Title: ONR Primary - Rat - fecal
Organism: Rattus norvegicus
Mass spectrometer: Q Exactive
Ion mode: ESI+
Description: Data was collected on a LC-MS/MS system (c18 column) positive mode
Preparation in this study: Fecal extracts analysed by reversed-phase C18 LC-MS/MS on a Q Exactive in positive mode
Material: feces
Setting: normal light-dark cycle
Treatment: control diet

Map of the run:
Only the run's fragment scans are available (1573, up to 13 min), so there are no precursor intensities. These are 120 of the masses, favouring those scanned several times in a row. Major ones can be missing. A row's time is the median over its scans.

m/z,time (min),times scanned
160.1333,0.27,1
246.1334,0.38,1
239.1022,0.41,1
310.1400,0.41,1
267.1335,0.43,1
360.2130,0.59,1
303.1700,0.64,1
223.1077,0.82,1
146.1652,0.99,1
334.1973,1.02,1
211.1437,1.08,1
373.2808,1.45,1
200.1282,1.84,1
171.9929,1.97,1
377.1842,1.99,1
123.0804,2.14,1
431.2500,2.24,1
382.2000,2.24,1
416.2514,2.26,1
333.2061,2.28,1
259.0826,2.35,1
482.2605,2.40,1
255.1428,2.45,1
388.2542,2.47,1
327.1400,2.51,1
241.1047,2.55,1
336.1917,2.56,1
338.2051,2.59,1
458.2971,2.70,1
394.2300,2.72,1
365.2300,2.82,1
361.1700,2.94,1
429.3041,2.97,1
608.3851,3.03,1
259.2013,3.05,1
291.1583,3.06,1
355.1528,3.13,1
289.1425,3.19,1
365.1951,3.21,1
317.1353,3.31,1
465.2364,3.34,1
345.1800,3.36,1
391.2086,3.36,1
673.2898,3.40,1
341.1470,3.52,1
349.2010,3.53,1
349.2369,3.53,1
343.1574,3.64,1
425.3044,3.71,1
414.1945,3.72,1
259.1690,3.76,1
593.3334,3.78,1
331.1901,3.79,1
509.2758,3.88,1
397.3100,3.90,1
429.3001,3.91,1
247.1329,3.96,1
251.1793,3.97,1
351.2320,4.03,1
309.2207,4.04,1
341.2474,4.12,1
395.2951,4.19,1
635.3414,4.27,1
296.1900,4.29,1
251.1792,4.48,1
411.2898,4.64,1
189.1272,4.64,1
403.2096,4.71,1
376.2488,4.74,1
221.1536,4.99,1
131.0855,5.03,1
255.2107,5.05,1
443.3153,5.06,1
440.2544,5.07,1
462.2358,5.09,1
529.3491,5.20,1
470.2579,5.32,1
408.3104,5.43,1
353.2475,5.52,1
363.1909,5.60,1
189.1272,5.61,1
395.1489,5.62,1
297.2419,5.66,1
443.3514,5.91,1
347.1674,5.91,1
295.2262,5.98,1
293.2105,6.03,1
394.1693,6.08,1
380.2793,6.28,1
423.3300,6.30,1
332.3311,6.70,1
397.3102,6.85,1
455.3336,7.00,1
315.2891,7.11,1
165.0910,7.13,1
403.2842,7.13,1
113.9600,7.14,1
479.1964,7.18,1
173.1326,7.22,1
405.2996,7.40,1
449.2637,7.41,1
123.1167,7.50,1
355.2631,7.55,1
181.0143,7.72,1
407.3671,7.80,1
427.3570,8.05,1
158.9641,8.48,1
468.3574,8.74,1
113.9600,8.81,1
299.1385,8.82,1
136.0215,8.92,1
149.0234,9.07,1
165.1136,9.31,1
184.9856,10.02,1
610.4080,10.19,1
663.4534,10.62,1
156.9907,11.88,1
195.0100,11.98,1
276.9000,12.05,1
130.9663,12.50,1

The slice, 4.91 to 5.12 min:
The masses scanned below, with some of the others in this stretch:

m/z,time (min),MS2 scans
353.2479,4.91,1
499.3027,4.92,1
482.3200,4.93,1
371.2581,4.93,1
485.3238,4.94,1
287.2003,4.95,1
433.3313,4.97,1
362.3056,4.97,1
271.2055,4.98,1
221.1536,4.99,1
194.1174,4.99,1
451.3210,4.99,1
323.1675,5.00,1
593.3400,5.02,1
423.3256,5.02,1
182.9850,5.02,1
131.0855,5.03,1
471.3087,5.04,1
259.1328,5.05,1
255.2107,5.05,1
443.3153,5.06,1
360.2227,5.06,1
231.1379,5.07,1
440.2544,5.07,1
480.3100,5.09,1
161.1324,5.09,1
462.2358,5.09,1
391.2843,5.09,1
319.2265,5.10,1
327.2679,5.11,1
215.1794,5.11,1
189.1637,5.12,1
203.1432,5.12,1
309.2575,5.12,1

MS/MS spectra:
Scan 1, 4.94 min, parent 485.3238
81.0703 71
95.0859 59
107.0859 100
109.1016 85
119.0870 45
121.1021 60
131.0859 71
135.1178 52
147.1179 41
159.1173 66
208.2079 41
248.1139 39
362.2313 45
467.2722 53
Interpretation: Tentative composition C28H46NaO5+. This scan alone may not settle the call. Estimated probability 0.72.

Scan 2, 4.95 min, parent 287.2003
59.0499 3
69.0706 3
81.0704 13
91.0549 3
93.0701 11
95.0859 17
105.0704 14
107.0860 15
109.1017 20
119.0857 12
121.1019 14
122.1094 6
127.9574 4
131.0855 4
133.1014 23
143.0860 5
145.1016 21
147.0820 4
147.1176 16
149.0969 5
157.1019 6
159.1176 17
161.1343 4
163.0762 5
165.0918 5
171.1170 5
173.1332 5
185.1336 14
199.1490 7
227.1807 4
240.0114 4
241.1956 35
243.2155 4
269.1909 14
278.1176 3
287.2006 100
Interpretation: The ion is C19H27O2+. Estimated probability 1.00.

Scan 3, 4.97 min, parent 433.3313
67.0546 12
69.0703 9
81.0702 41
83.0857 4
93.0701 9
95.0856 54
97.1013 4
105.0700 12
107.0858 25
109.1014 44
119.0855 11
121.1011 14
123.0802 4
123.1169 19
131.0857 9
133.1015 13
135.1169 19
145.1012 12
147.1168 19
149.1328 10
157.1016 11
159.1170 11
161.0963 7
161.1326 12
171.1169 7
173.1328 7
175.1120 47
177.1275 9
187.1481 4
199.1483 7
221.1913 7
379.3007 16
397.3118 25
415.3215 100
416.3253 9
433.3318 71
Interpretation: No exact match. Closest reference: 7-Oxocholesterol, CC(C)CCCC(C)C1CCC2C3C(=O)C=C4CC(O)CCC4(C)C3CCC12C ([M+H]+ 401.3414), shifted by +31.9898 (+O2). 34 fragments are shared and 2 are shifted. So [M+H]+ of C27H44O4. Probably two more oxygens; the site is not known. The scaffold is a hypothesis.

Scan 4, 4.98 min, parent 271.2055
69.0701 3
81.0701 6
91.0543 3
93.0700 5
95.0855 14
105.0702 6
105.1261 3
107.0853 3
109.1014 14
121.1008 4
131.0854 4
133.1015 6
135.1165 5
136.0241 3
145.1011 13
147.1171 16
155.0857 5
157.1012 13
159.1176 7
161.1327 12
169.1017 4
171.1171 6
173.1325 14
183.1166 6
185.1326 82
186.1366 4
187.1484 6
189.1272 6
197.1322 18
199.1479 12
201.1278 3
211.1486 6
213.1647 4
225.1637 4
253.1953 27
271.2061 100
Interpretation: The ion is C19H27O+. Estimated probability 1.00.

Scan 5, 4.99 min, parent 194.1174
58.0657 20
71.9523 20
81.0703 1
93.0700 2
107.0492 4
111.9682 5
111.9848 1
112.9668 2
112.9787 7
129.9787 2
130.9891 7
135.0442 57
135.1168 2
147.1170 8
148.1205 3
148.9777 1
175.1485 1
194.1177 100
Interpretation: Losses from the precursor: C3H9N to 135.0442. Ion C11H16NO2+, likely [M]+ of C11H16NO2; structure open. Estimated probability 0.80.
Candidates for C11H16NO2 [M]+, with the chance of each: (4-carboxyphenyl)methyl-trimethylazanium, C[N+](C)(C)Cc1ccc(C(=O)O)cc1 (0.48) | (3-carboxyphenyl)methyl-trimethylazanium, C[N+](C)(C)Cc1cccc(C(=O)O)c1 (0.03) | other (0.49)

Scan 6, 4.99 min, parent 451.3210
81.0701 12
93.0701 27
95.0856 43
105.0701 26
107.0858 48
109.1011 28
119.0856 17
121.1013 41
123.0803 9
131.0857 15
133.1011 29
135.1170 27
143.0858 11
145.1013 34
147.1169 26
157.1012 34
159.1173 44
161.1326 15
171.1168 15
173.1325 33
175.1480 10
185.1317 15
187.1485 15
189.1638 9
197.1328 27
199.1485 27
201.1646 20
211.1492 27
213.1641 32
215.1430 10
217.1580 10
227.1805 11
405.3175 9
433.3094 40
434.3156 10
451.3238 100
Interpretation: The ion is C30H43O3+. Estimated probability 0.99.

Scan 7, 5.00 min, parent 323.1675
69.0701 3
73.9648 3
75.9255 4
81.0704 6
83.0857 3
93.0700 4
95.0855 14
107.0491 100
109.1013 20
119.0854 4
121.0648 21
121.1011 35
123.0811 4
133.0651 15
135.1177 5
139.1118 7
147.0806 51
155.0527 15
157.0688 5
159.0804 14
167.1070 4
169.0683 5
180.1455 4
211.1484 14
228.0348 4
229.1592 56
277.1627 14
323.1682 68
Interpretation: Tentative composition C18H27O3S+. Estimated probability 0.88.

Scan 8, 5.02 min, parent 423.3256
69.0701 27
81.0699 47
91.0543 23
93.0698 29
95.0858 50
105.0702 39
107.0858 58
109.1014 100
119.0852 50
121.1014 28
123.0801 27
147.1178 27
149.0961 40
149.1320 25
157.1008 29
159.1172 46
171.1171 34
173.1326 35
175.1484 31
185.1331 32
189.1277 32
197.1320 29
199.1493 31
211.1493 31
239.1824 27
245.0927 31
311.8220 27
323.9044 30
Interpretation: Tentative composition C29H43O2+. Estimated probability 0.89.

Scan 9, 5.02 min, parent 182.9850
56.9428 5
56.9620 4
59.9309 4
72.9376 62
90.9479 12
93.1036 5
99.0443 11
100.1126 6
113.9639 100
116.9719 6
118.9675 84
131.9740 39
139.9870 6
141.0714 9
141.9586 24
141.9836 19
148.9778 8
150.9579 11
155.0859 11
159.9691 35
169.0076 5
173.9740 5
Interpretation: Reads as inorganic or metal-containing ion. Estimated probability 0.80.

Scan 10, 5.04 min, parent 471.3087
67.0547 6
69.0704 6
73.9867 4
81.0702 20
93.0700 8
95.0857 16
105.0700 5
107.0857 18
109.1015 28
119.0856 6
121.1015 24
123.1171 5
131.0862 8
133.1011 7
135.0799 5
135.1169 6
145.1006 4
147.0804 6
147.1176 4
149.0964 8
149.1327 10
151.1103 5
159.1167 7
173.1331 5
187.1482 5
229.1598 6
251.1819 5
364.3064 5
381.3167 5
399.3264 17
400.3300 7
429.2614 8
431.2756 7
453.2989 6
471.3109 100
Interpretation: Losses from the precursor: H2O to 453.2989, C3H6 to 429.2614. Tentative composition C27H44NaO5+. This scan alone may not settle the call. Estimated probability 0.70.
Candidates for C27H44O5 [M+Na]+, with the chance of each: 2-Deoxyecdysone, CC(C(O)CCC(C)(C)O)C1CCC2(O)C3=CC(=O)C4CC(O)CCC4(C)C3CCC12C (0.10) | other (0.90)

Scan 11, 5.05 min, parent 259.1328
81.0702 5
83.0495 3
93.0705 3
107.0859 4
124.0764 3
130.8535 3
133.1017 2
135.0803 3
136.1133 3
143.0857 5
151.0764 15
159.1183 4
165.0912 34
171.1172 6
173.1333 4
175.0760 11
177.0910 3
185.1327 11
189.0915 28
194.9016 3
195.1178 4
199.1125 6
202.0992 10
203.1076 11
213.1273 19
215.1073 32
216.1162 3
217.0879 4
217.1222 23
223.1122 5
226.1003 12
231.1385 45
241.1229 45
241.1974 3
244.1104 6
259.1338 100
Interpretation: The ion is C16H19O3+. Estimated probability 1.00.

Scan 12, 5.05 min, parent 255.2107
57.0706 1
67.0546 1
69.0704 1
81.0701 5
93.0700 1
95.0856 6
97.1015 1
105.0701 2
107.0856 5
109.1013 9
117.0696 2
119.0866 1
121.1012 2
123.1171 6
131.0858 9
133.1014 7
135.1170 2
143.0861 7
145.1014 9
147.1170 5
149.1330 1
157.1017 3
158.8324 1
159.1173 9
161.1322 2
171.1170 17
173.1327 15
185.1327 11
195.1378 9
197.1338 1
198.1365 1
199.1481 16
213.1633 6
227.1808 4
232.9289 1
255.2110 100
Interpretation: The ion is C19H27+. Estimated probability 0.99.

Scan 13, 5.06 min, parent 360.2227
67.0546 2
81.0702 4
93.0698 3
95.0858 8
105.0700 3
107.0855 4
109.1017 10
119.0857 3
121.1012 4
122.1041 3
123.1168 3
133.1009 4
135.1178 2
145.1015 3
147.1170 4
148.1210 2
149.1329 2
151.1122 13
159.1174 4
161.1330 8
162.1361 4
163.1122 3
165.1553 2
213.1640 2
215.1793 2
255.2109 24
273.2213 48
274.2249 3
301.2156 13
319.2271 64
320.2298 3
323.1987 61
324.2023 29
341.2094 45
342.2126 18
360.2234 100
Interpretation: By mass alone: 151.1122 C10H15O+, 121.1012 C9H13+, 109.1017 C8H13+, 107.0855 C8H11+, 95.0858 C7H11+.

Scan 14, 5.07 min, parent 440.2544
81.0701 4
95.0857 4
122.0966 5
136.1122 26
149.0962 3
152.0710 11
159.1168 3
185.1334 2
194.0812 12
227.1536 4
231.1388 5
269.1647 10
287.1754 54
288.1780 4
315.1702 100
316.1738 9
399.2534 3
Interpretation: Tentative composition C25H34N3O4+. The call may need more than this one scan. Estimated probability 0.64.

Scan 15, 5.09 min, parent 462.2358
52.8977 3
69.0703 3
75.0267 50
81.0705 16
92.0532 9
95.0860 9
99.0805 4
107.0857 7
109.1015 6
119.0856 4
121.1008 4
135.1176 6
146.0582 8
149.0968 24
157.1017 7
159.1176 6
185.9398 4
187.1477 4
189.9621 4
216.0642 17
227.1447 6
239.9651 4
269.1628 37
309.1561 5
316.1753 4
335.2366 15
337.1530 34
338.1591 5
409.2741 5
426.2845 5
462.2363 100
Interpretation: By mass alone: 157.1017 C12H13+, 149.0968 C10H13O+, 107.0857 C8H11+, 95.0860 C7H11+, 81.0705 C6H9+.

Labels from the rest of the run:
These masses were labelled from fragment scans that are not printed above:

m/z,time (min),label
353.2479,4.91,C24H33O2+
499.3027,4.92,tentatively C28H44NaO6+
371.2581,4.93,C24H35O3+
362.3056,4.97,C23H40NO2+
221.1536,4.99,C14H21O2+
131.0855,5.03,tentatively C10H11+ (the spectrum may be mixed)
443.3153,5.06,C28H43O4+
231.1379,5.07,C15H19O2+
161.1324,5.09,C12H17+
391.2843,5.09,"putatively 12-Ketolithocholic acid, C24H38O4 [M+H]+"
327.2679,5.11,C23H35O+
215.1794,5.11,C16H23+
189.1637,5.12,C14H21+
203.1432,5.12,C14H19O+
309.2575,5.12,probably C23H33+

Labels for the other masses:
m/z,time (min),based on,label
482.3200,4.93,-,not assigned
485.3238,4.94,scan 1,tentatively C28H46NaO5+
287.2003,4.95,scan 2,C19H27O2+
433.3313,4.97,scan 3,probably C27H44O4 [M+H]+
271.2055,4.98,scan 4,C19H27O+
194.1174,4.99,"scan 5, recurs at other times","probably C11H16NO2 [M]+ (perhaps background, or a peak's tail)"
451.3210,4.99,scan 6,C30H43O3+
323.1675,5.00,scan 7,tentatively C18H27O3S+
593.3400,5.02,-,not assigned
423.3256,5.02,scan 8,tentatively C29H43O2+
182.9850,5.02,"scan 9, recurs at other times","probably an inorganic or metal-containing ion (perhaps background, or a peak's tail)"
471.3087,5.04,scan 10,tentatively C27H44NaO5+
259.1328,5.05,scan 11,C16H19O3+
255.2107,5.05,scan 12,C19H27+
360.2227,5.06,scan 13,not assigned
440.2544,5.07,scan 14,tentatively C25H34N3O4+
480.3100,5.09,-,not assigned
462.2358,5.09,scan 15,not assigned
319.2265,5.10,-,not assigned